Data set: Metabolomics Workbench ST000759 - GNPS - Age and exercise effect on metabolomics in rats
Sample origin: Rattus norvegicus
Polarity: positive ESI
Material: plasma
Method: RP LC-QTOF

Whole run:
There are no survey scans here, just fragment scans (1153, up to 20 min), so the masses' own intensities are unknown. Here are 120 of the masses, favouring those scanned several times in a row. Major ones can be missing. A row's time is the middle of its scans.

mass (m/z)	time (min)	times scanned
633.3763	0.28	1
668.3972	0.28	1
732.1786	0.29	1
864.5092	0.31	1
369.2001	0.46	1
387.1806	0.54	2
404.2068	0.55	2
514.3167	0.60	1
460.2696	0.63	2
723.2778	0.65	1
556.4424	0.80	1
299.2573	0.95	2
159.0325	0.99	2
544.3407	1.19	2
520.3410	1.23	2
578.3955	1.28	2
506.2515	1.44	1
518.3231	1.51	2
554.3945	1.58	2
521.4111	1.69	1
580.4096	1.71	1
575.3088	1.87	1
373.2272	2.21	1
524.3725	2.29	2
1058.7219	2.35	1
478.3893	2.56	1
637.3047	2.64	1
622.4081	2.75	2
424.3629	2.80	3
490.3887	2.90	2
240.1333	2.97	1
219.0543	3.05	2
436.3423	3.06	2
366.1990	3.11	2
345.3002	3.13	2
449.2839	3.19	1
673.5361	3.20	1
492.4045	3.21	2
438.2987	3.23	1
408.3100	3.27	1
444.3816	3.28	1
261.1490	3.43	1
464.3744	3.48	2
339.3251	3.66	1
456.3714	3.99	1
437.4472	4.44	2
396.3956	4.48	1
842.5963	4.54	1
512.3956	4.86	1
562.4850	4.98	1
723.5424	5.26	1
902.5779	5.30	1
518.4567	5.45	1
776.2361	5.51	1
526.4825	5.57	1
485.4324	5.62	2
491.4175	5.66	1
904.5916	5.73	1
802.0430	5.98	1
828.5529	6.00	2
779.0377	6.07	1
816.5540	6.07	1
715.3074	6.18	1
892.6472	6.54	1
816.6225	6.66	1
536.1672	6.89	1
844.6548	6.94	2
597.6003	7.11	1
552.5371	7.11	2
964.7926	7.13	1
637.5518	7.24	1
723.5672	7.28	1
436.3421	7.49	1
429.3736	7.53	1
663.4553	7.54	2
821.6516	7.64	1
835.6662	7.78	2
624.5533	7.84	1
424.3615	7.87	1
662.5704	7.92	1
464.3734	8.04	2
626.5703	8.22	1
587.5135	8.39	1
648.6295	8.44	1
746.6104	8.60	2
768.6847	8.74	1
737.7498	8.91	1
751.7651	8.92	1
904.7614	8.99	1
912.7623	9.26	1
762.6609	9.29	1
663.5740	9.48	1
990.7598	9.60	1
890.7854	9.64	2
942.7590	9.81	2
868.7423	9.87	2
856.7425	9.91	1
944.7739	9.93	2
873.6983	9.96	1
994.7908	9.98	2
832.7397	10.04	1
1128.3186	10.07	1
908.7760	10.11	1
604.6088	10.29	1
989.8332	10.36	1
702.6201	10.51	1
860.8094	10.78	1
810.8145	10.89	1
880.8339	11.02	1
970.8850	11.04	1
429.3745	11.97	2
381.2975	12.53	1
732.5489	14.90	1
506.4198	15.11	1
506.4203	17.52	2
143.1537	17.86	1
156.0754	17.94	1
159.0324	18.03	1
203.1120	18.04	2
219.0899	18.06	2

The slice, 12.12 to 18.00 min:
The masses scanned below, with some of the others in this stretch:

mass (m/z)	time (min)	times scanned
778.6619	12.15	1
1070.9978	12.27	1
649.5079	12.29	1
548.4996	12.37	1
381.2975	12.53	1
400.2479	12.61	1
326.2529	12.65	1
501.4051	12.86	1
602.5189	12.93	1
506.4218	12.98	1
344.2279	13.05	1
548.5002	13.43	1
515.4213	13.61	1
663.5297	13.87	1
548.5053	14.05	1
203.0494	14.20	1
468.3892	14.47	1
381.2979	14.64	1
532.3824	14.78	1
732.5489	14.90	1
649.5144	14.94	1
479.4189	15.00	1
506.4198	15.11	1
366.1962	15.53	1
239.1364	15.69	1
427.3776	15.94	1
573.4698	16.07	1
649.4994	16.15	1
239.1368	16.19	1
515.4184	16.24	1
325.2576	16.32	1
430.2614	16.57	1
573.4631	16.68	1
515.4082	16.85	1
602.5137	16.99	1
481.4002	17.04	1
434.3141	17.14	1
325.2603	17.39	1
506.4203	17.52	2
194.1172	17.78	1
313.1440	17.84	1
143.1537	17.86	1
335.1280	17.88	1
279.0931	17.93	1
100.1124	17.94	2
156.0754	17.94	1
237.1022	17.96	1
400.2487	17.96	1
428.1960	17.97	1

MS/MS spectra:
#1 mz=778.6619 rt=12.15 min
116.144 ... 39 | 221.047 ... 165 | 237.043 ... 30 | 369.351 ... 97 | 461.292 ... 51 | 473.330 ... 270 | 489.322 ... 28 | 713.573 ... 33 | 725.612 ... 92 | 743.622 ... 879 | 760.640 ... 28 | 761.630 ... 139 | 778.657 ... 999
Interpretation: Neutral losses: NH3 to 761.630, H2O + NH3 to 743.622.

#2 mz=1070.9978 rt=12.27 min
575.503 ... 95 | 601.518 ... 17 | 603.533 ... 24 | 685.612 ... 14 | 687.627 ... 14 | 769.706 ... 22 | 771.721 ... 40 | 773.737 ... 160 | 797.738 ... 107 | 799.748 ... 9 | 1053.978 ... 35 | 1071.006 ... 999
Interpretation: Ion formula probably C69H132NO6+.
Peak formulas, by exact mass:
- 601.518 C39H69O4+
- 603.533 C39H71O4+
- 685.612 C45H81O4+
- 687.627 C45H83O4+
- 769.706 C51H93O4+
- 771.721 C51H95O4+
- 773.737 C51H97O4+
- 797.738 C53H97O4+
- 799.748 C53H99O4+
- 1053.978 C69H129O6+ loss of NH3
- 1071.006 precursor

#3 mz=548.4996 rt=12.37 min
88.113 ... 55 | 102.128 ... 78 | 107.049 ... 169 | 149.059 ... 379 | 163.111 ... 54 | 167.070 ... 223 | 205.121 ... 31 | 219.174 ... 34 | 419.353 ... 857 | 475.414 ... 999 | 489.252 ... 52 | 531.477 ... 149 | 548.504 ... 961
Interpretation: [M+NH4]+ of C35H62O3; probably Irganox 1076, CCCCCCCCCCCCCCCCCCOC(=O)CCc1cc(C(C)(C)C)c(O)c(C(C)(C)C)c1 or a near isomer. Confidence 0.87. Class: Fatty Acyls.
Possible structures for C35H62O3 [M+NH4]+ (probability):
- Irganox 1076, CCCCCCCCCCCCCCCCCCOC(=O)CCc1cc(C(C)(C)C)c(O)c(C(C)(C)C)c1: 38%
- octadecyl 3-(2,3-ditert-butyl-4-hydroxyphenyl)propanoate, CCCCCCCCCCCCCCCCCCOC(=O)CCc1ccc(O)c(C(C)(C)C)c1C(C)(C)C: 3%
- other: 59%
Peak formulas, by exact mass:
- 107.049 C7H7O+
- 149.059 C9H9O2+
- 163.111 C11H15O+
- 167.070 C9H11O3+
- 419.353 C27H47O3+
- 475.414 C31H55O3+ loss of C4H11N
- 531.477 C35H63O3+ loss of NH3
- 548.504 precursor

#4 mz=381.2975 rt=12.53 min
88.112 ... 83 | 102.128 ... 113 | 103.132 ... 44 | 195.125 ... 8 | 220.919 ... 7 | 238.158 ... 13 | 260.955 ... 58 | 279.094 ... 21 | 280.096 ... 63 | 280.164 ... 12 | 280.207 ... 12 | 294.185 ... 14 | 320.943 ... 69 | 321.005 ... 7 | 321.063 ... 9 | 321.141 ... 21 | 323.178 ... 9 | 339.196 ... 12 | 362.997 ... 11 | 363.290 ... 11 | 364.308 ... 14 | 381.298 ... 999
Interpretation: By mass alone: 102.128 C6H16N+, 88.112 C5H14N+.

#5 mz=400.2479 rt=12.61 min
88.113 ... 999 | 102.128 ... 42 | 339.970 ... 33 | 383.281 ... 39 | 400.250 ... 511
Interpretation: Tentative formulas, best first: C24H34NO4+ 0.63. The first would be C24H33NO4 as [M+H]+. Assuming C24H34NO4+: fragments: 102.128 C6H16N+, 88.113 C5H14N+.

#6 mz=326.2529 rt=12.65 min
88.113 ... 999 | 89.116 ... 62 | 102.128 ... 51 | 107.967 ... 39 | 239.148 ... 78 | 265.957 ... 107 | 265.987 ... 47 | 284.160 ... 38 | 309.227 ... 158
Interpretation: Neutral losses: NH3 to 309.227. By mass alone: 102.128 C6H16N+, 88.113 C5H14N+. Tentative formulas, best first: C19H36NOS+ 0.15.

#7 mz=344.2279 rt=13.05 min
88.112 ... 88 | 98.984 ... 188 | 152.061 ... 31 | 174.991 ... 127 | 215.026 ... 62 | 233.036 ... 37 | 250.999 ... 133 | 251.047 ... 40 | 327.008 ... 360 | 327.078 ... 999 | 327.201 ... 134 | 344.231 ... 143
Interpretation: Ion formula probably C14H34NO8+. The call may need more than this one scan. Some main peaks are unassigned, so the spectrum may be mixed.

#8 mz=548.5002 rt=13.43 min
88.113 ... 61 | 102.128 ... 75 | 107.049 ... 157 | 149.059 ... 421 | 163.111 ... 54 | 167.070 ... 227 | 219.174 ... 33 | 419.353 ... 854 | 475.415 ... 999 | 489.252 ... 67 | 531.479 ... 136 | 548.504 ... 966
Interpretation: [M+NH4]+ of C35H62O3; probably Irganox 1076, CCCCCCCCCCCCCCCCCCOC(=O)CCc1cc(C(C)(C)C)c(O)c(C(C)(C)C)c1 or a near isomer. Confidence 0.87. Class: Fatty Acyls.
Possible structures for C35H62O3 [M+NH4]+ (probability):
- Irganox 1076, CCCCCCCCCCCCCCCCCCOC(=O)CCc1cc(C(C)(C)C)c(O)c(C(C)(C)C)c1: 38%
- octadecyl 3-(2,3-ditert-butyl-4-hydroxyphenyl)propanoate, CCCCCCCCCCCCCCCCCCOC(=O)CCc1ccc(O)c(C(C)(C)C)c1C(C)(C)C: 3%
- other: 59%
Peak formulas, by exact mass:
- 107.049 C7H7O+
- 149.059 C9H9O2+
- 163.111 C11H15O+
- 167.070 C9H11O3+
- 419.353 C27H47O3+
- 475.415 C31H55O3+ loss of C4H11N
- 531.479 C35H63O3+ loss of NH3
- 548.504 precursor

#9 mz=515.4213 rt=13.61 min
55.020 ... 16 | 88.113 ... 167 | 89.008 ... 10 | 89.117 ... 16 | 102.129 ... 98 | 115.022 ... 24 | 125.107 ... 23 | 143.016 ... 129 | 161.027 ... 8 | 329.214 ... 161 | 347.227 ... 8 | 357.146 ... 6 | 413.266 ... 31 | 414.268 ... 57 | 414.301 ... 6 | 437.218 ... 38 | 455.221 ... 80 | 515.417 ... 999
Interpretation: By mass alone: 125.107 C7H13N2+, 102.129 C6H16N+, 88.113 C5H14N+.

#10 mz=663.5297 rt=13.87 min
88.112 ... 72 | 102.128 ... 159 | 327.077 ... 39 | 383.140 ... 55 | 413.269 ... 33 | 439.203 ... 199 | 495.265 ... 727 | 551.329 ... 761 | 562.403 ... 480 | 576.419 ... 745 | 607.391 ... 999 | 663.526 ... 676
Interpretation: By mass alone: 102.128 C6H16N+, 88.112 C5H14N+.

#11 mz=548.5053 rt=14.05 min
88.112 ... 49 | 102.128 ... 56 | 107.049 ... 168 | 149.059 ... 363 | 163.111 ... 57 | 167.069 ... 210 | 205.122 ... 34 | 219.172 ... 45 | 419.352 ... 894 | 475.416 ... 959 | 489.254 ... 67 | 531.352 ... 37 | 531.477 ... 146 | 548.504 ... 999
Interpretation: [M+NH4]+ of C35H62O3; probably Irganox 1076, CCCCCCCCCCCCCCCCCCOC(=O)CCc1cc(C(C)(C)C)c(O)c(C(C)(C)C)c1 or a near isomer. Confidence 0.87. Class: Fatty Acyls.
Possible structures for C35H62O3 [M+NH4]+ (probability):
- Irganox 1076, CCCCCCCCCCCCCCCCCCOC(=O)CCc1cc(C(C)(C)C)c(O)c(C(C)(C)C)c1: 39%
- octadecyl 3-(2,3-ditert-butyl-4-hydroxyphenyl)propanoate, CCCCCCCCCCCCCCCCCCOC(=O)CCc1ccc(O)c(C(C)(C)C)c1C(C)(C)C: 3%
- other: 58%
Peak formulas, by exact mass:
- 107.049 C7H7O+
- 149.059 C9H9O2+
- 163.111 C11H15O+
- 167.069 C9H11O3+
- 219.172 C15H23O+
- 419.352 C27H47O3+
- 475.416 C31H55O3+ loss of C4H11N
- 531.477 C35H63O3+ loss of NH3
- 548.504 precursor

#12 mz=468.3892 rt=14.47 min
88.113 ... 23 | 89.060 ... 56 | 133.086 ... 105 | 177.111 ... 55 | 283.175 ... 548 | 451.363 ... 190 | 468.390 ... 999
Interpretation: Tentatively Hexaethylene glycol monododecyl ether, CCCCCCCCCCCCOCCOCCOCCOCCOCCOCCO or a related isomer (C24H50O7, [M+NH4]+). Confidence 0.51. Class: Organooxygen compounds.
Possible structures for C24H50O7 [M+NH4]+ (probability):
- Hexaethylene glycol monododecyl ether, CCCCCCCCCCCCOCCOCCOCCOCCOCCOCCO: 27%
- CCCCCCCCCCC(C)OCCOCCOCCOCCOCCOCCO (in silico): 4%
- CCCCCCCC(CCCC)OCCOCCOCCOCCOCCOCCO: 3%
- other: 66%
Peak formulas, by exact mass:
- 283.175 C12H27O7+
- 451.363 C24H51O7+ loss of NH3
- 468.390 precursor

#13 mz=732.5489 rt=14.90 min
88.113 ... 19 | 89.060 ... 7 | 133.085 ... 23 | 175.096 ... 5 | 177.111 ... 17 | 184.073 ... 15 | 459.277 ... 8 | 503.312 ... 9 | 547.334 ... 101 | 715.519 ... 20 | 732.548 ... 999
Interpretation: C36H78NO13+; most likely C36H74O13 as [M+NH4]+. No structure assigned. Confidence 0.85. Class: Organooxygen compounds.
Possible structures for C36H74O13 [M+NH4]+ (probability):
- CCCCCCCCCCCCOCCOCCOCCOCCOCCOCCOCCOCCOCCOCCOCCOCCO: 18%
- CCCCCCCCCCC(C)OCCOCCOCCOCCOCCOCCOCCOCCOCCOCCOCCOCCO (in silico): 4%
- other: 78%
Peak formulas, by exact mass:
- 89.060 C4H9O2+
- 133.085 C6H13O3+
- 175.096 C8H15O4+
- 177.111 C8H17O4+
- 459.277 C20H43O11+
- 547.334 C24H51O13+
- 715.519 C36H75O13+ loss of NH3
- 732.548 precursor

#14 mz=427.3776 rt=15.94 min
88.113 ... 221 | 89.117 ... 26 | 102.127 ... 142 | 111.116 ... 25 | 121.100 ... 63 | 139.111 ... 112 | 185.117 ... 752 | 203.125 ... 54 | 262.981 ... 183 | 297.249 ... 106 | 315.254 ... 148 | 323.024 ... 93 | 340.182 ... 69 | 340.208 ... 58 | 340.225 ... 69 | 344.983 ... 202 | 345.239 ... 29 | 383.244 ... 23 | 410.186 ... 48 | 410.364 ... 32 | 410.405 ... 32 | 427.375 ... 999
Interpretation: C26H51O4+; most likely C26H50O4 as [M+H]+. No structure assigned. Confidence 0.94. Class: Fatty Acyls.
Peak formulas, by exact mass:
- 121.100 C9H13+
- 139.111 C9H15O+
- 185.117 C10H17O3+
- 315.254 C18H35O4+
- 427.375 precursor

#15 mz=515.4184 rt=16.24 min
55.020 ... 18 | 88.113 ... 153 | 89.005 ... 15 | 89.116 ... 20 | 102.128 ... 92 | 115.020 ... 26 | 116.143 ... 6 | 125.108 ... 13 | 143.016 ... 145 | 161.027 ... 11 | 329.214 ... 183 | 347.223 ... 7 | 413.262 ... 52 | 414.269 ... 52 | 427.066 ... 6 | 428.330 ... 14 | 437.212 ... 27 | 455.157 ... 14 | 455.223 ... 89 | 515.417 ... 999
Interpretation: By mass alone: 125.108 C7H13N2+, 102.128 C6H16N+, 88.113 C5H14N+.

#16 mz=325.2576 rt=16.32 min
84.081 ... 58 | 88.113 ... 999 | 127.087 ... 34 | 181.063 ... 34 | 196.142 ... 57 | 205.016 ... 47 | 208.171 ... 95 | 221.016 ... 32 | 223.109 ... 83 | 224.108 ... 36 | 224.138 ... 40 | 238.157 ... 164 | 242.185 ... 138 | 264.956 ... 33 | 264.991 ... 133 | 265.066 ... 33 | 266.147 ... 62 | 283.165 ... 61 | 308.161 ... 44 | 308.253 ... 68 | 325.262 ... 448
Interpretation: By mass alone: 88.113 C5H14N+, 84.081 C5H10N+.

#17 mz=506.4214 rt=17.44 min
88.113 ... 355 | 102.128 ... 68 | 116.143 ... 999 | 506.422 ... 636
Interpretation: Tentative formulas, best first: C31H56NO4+ 0.80. The first would be C31H55NO4 as [M+H]+. Assuming C31H56NO4+: assigned ions: 116.143 C7H18N+, 102.128 C6H16N+, 88.113 C5H14N+.

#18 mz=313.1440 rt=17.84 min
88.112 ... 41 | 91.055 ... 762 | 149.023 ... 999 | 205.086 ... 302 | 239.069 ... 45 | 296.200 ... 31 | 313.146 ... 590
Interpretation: [M+H]+ of C19H20O4; probably Benzyl butyl phthalate, CCCCOC(=O)c1ccccc1C(=O)OCc1ccccc1 or a near isomer. Confidence 0.81. Class: Benzene and substituted derivatives.
Possible structures for C19H20O4 [M+H]+ (probability):
- Benzyl butyl phthalate, CCCCOC(=O)c1ccccc1C(=O)OCc1ccccc1: 45%
- other: 55%
Peak formulas, by exact mass:
- 91.055 C7H7+
- 149.023 C8H5O3+
- 205.086 C12H13O3+
- 239.069 C15H11O3+ loss of C4H10O
- 313.146 precursor

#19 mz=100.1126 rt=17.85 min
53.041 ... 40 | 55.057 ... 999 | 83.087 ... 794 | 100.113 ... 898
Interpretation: Ion formula C6H14N+; adduct and structure open.

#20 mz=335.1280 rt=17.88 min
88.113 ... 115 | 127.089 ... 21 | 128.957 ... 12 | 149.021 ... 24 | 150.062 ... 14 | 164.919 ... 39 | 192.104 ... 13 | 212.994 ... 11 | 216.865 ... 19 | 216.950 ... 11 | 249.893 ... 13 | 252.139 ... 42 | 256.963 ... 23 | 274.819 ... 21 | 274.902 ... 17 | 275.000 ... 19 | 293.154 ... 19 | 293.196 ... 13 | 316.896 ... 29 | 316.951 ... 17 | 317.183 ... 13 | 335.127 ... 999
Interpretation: Ion formula C19H20NaO4+; adduct and structure open. Another ion of the same compound would help confirm this.

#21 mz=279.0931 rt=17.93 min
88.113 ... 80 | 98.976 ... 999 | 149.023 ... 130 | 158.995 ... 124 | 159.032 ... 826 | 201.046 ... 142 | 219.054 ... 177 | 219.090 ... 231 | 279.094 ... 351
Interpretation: Reads as metal adduct ion. Confidence 0.62.

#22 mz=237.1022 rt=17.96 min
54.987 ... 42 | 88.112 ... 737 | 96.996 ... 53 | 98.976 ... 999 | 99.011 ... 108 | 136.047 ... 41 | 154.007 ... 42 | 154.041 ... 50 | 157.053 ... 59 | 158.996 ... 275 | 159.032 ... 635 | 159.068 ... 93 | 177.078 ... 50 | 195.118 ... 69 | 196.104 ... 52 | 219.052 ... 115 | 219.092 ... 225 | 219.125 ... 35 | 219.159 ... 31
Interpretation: Reads as metal adduct ion. Confidence 0.64.

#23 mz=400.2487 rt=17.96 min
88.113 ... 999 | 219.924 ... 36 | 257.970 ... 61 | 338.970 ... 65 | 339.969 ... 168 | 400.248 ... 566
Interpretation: By mass alone: 88.113 C5H14N+. Tentative formulas, best first: C24H34NO4+ 0.15.

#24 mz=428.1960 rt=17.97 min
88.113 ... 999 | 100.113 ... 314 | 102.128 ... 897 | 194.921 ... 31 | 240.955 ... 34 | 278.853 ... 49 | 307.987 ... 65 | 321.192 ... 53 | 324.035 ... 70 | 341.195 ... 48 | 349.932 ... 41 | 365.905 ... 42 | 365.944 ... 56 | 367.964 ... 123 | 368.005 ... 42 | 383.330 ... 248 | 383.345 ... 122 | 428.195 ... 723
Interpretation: By mass alone: 102.128 C6H16N+, 100.113 C6H14N+, 88.113 C5H14N+.

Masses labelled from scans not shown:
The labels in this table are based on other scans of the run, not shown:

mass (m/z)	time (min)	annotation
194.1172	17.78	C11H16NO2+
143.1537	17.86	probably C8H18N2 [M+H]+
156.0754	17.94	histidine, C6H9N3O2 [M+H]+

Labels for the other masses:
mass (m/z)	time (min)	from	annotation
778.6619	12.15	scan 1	unknown
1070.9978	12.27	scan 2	tentatively C69H132NO6+
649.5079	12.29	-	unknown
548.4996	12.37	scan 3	likely Irganox 1076 or an isomer, C35H62O3 [M+NH4]+, usually a lab contaminant
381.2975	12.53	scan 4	unknown
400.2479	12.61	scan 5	unknown
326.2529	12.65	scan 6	unknown
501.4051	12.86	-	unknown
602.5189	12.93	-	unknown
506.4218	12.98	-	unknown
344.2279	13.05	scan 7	tentatively C14H34NO8+ (the spectrum may be mixed)
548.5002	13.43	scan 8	likely Irganox 1076 or an isomer, C35H62O3 [M+NH4]+, usually a lab contaminant
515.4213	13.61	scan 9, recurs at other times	unknown (perhaps background, or a peak's tail)
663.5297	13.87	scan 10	unknown
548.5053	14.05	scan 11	likely Irganox 1076 or an isomer, C35H62O3 [M+NH4]+, usually a lab contaminant
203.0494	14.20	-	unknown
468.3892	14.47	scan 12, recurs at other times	tentatively Hexaethylene glycol monododecyl ether or an isomer, C24H50O7 [M+NH4]+, usually a lab contaminant (perhaps background, or a peak's tail)
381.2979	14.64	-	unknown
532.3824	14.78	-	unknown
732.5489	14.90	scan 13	probably C36H74O13 [M+NH4]+
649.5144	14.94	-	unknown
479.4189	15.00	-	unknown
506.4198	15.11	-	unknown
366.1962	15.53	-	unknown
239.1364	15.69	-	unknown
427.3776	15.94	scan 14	probably C26H50O4 [M+H]+
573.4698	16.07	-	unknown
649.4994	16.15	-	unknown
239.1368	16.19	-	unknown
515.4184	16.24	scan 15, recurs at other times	unknown (perhaps background, or a peak's tail)
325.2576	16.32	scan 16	unknown
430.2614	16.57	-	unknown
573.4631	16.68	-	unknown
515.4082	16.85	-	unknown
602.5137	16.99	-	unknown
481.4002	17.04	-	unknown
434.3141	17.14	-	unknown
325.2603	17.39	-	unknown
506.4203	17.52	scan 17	unknown
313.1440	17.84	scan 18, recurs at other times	likely Benzyl butyl phthalate or an isomer, C19H20O4 [M+H]+, usually a lab contaminant (perhaps background, or a peak's tail)
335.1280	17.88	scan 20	probably C19H20NaO4+
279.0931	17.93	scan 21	probably a metal adduct ion
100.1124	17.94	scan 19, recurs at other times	probably C6H14N+ (perhaps background, or a peak's tail)
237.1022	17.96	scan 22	probably a metal adduct ion
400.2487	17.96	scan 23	unknown
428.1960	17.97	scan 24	unknown